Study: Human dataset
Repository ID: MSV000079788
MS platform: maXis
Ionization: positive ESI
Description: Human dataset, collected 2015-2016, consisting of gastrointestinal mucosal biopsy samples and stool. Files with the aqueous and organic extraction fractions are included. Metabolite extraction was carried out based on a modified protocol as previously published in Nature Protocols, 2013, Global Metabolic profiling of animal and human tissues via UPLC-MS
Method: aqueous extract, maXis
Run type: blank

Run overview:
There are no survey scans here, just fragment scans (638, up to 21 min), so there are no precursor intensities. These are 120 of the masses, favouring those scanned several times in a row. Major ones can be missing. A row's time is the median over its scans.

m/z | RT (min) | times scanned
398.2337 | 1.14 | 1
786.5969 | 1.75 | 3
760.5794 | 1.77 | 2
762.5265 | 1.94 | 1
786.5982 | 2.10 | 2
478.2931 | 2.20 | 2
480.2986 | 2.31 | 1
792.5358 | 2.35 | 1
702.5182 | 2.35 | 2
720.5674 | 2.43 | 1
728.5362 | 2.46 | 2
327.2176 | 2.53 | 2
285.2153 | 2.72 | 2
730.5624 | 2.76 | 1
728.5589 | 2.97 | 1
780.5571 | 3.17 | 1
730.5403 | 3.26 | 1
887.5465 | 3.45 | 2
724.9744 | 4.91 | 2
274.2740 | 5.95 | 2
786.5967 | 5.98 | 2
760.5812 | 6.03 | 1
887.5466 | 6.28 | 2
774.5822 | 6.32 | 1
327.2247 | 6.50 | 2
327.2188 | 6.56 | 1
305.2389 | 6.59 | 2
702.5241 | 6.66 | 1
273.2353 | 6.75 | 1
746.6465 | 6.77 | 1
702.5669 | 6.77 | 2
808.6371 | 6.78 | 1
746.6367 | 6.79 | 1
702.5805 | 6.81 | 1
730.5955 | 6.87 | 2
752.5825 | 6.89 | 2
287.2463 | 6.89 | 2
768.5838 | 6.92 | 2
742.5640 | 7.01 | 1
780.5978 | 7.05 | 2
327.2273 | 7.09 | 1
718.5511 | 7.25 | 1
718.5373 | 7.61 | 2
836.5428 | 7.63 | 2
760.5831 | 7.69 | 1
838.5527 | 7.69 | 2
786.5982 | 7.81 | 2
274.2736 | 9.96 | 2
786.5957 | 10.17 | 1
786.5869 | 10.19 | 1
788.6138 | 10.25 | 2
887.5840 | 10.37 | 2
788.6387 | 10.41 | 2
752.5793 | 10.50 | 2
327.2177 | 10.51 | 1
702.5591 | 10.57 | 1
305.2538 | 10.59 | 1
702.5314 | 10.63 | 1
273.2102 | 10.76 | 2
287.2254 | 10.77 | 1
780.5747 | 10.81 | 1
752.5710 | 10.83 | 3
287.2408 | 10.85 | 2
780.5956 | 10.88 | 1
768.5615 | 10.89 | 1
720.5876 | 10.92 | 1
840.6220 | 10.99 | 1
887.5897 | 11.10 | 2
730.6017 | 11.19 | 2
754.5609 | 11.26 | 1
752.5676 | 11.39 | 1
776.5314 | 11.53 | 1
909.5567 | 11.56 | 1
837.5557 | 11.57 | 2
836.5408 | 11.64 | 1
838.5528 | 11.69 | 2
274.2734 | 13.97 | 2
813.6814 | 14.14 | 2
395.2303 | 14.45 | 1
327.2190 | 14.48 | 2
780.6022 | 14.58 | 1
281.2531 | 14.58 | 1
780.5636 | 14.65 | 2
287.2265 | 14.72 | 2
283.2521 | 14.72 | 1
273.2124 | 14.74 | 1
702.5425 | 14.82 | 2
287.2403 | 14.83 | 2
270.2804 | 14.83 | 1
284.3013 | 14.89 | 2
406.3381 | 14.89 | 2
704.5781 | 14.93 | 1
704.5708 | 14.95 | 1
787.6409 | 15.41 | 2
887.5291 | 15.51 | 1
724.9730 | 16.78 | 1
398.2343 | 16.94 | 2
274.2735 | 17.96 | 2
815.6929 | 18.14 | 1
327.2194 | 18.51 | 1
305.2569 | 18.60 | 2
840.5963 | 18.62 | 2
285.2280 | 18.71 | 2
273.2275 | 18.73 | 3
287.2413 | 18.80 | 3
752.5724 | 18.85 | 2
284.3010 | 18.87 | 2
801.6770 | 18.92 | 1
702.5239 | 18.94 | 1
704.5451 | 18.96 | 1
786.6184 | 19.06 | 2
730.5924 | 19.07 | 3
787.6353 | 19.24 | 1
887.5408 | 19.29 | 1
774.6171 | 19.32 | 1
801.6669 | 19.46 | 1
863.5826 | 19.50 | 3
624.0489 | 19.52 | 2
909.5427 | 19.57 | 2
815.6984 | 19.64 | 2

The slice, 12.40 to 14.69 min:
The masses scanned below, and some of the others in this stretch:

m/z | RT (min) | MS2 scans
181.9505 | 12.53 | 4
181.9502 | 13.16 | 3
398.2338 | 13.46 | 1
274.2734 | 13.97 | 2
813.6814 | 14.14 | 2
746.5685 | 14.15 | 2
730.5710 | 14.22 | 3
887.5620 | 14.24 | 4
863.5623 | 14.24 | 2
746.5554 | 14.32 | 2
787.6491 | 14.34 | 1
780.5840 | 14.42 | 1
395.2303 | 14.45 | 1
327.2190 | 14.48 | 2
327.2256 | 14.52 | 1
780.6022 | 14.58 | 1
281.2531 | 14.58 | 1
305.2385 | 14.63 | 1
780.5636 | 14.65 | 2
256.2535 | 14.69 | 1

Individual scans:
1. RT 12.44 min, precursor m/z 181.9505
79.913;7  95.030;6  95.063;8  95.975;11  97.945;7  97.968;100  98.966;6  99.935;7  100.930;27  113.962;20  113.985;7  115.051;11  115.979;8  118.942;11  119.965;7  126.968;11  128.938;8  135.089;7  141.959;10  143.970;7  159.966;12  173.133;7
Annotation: Reads as inorganic or metal-containing ion.

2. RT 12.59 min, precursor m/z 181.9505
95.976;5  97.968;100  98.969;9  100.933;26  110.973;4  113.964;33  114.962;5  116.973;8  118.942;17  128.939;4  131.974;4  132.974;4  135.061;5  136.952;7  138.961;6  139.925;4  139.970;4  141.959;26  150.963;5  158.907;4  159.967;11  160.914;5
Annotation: Reads as inorganic or metal-containing ion.

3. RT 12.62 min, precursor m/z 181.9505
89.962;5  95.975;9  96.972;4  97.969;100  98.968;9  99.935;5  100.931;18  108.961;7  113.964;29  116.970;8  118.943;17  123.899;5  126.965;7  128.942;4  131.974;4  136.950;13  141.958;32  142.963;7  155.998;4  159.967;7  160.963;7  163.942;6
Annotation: Reads as inorganic or metal-containing ion.

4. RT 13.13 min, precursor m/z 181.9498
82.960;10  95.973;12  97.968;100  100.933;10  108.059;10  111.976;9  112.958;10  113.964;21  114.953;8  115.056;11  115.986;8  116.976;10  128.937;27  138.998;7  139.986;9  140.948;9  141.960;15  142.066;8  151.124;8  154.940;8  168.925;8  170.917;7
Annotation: Reads as inorganic or metal-containing ion. A better scan would help confirm this.

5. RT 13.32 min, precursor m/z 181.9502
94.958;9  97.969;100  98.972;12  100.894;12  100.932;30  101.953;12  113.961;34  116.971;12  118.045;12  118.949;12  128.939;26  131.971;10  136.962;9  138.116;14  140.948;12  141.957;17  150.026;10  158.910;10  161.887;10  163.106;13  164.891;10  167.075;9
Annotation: Reads as inorganic or metal-containing ion. A better scan would help confirm this.

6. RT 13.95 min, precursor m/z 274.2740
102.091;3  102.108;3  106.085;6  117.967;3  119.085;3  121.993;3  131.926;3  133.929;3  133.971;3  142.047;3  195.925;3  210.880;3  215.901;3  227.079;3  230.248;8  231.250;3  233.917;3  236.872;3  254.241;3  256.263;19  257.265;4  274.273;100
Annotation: The ion is C16H36NO2+.

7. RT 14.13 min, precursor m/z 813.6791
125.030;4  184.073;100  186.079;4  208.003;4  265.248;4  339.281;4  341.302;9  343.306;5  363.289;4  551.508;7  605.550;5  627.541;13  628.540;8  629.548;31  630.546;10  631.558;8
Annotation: sphingomyelin; SM 42:2;O2; C47H93N2O6P; [M+H]+. Only the total of carbons and double bonds is known.
Peak assignments: 341.302 C21H41O3+ | 628.540 C37H75NO4P+ (C10H19NO2 lost)

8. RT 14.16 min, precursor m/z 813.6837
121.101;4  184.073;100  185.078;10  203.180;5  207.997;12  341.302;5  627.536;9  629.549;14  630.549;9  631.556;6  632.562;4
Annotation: [M+H]+ of SM 42:2;O2, C47H93N2O6P (rule-based lipid annotation). Only the total of carbons and double bonds is known.
Peak assignments: 121.101 C9H13+ | 203.180 C15H23+ | 341.302 C21H41O3+

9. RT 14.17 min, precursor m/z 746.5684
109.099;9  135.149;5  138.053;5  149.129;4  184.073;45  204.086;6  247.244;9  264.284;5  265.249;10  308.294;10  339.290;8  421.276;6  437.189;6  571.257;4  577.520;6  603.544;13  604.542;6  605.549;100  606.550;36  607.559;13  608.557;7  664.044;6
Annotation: The ion is C41H81NO8P+. Likely class: Glycerophospholipids.
Peak assignments: 204.086 C8H14NO5+ | 308.294 C20H38NO+ | 339.290 C21H39O3+ | 603.544 C36H76O4P+ (C5H5NO4 lost) | 604.542 C35H75NO4P+ (C6H6O4 lost) | 605.549 C39H73O4+ (C2H8NO4P lost)

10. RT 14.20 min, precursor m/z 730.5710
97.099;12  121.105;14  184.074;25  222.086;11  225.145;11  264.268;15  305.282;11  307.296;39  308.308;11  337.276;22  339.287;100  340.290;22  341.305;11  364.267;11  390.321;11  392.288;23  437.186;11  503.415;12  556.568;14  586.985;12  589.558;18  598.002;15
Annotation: Tentative composition C41H81NO7P+. Likely class: Glycerophospholipids.
Peak assignments: 222.086 C8H17NO4P+ | 264.268 C18H34N+ | 305.282 C21H37O+ | 307.296 C21H39O+ | 339.287 C21H39O3+ | 341.305 C21H41O3+ | 556.568 C35H74NO3+ (C6H7O4P lost) | 589.558 C39H73O3+ (C2H8NO4P lost)

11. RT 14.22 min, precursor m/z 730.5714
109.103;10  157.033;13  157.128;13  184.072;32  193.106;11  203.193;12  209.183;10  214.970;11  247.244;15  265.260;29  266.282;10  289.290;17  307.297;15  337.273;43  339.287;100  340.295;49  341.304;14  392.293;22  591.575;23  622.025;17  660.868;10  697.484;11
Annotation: Tentative composition C41H81NO7P+. Likely class: Glycerophospholipids.
Peak assignments: 266.282 C18H36N+ | 289.290 C21H37+ | 307.297 C21H39O+ | 337.273 C21H37O3+ | 339.287 C21H39O3+ | 341.304 C21H41O3+

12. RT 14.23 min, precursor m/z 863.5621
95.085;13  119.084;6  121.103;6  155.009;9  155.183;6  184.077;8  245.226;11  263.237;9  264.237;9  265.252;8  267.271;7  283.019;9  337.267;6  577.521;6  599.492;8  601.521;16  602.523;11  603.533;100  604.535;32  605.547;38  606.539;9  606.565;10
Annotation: Likely formula C45H83O13P ([M+H]+, ion C45H84O13P+). Likely class: Glycerophospholipids.
Peak assignments: 95.085 C7H11+ | 119.084 C9H11+ | 155.009 C3H8O5P+ | 245.226 C18H29+ | 263.237 C18H31O+ | 265.252 C18H33O+ | 283.019 C8H12O9P+ | 577.521 C37H69O4+ | 601.521 C39H69O4+ | 603.533 C39H71O4+ | 605.547 C39H73O4+

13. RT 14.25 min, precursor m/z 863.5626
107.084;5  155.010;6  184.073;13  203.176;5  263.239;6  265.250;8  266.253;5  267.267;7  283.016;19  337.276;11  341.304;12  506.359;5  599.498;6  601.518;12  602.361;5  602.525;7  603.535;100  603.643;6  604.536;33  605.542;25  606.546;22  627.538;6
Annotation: Likely formula C45H83O13P ([M+H]+, ion C45H84O13P+).
Peak assignments: 155.010 C3H8O5P+ | 265.250 C18H33O+ | 267.267 C18H35O+ | 283.016 C15H8O4P+ | 341.304 C21H41O3+ | 599.498 C39H67O4+ | 601.518 C39H69O4+ | 603.535 C39H71O4+ | 627.538 C41H71O4+

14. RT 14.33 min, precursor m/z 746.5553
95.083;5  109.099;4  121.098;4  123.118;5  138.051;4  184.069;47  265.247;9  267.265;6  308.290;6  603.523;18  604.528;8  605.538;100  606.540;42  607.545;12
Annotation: Losses from the precursor: C2H8NO4P to 605.538. Small ions: 123.118 C9H15+.

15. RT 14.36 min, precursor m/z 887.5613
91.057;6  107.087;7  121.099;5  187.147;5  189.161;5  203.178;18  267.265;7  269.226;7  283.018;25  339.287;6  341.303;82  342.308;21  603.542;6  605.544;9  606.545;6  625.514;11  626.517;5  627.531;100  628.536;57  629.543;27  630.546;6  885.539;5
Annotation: Likely formula C47H83O13P ([M+H]+, ion C47H84O13P+). Likely class: Glycerophospholipids.
Peak assignments: 121.099 C9H13+ | 187.147 C14H19+ | 203.178 C15H23+ | 267.265 C18H35O+ | 269.226 C20H29+ | 283.018 C8H12O9P+ | 339.287 C21H39O3+ | 341.303 C21H41O3+ | 603.542 C36H76O4P+ | 627.531 C41H71O4+

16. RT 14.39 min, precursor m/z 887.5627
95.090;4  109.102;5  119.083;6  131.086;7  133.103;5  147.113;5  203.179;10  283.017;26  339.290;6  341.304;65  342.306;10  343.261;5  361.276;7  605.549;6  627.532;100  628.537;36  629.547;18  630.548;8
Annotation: Likely formula C47H83O13P ([M+H]+, ion C47H84O13P+). Likely class: Glycerophospholipids.
Peak assignments: 109.102 C8H13+ | 131.086 C10H11+ | 203.179 C15H23+ | 339.290 C21H39O3+ | 341.304 C21H41O3+ | 343.261 C23H35O2+ | 605.549 C39H73O4+ | 627.532 C41H71O4+ | 629.547 C41H73O4+

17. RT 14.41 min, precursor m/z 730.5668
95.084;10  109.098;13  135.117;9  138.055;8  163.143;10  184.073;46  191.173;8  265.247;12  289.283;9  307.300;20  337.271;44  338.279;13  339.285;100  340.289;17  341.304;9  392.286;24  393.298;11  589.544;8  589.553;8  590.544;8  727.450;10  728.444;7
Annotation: Tentative composition C41H81NO7P+.

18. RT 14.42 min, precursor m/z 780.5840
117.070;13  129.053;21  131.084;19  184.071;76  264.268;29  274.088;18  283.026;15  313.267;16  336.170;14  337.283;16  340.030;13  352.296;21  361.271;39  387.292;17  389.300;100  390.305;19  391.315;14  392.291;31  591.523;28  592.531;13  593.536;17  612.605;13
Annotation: Tentative composition C45H83NO7P+. Likely class: Glycerophospholipids.
Peak assignments: 117.070 C9H9+ | 129.053 C6H9O3+ | 131.084 C10H11+ | 264.268 C18H34N+ | 336.170 C18H27NO3P+ | 361.271 C23H37O3+ | 592.531 C37H70NO4+ (C8H13O3P lost) | 612.605 C42H78NO+ (C3H5O6P lost)

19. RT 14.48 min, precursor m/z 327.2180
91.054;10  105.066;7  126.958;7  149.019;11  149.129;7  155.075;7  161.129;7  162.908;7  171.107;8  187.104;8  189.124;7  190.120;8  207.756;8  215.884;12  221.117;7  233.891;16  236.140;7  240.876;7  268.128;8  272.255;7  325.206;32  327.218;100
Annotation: Small ions: 91.054 C7H7+. Commonly read as 91.054 (benzyl or tropylium), though other structures fit.

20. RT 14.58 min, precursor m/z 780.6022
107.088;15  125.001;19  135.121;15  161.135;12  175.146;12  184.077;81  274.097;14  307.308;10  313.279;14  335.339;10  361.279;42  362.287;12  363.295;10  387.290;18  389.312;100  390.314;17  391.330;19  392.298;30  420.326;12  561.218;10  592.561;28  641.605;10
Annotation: No confident match or formula.

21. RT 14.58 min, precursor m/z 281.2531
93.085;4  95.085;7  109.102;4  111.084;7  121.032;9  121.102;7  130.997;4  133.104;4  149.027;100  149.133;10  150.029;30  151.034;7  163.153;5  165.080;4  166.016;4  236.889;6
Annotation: Unassigned.

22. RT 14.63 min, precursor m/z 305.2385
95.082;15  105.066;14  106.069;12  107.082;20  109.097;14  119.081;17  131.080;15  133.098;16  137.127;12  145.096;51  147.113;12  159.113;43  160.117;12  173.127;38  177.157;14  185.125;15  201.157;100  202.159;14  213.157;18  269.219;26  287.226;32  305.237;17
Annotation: Losses from the precursor: H2O to 287.226, 2 H2O to 269.219.

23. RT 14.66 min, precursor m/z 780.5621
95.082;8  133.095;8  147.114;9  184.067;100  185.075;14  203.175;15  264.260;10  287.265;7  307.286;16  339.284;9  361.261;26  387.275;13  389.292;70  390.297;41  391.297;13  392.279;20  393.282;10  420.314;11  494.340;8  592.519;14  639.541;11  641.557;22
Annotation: Losses from the precursor: C2H8NO4P to 639.541. Small ions: 133.095 C5H13N2O2+.

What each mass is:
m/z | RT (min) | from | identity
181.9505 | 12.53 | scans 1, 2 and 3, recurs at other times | probably an inorganic or metal-containing ion (perhaps background, or a peak's tail)
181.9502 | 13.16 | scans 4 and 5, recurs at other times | probably an inorganic or metal-containing ion (perhaps background, or a peak's tail)
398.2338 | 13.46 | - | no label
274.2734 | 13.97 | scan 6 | probably C16H36NO2+
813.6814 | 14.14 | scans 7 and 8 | SM 42:2;O2, C47H93N2O6P [M+H]+
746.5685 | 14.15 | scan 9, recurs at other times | C41H81NO8P+ (perhaps background, or a peak's tail)
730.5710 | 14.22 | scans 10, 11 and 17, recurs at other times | tentatively C41H81NO7P+ (perhaps background, or a peak's tail)
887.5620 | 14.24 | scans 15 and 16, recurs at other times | probably C47H83O13P [M+H]+ (perhaps background, or a peak's tail)
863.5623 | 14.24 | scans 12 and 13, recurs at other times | probably C45H83O13P [M+H]+ (perhaps background, or a peak's tail)
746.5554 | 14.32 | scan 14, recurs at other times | no label (perhaps background, or a peak's tail)
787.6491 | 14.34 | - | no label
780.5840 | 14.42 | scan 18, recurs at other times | tentatively C45H83NO7P+ (perhaps background, or a peak's tail)
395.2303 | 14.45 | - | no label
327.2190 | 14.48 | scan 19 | no label
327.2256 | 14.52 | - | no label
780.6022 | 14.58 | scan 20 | no label
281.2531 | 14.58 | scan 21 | no label
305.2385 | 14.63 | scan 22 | no label
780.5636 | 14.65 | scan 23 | no label
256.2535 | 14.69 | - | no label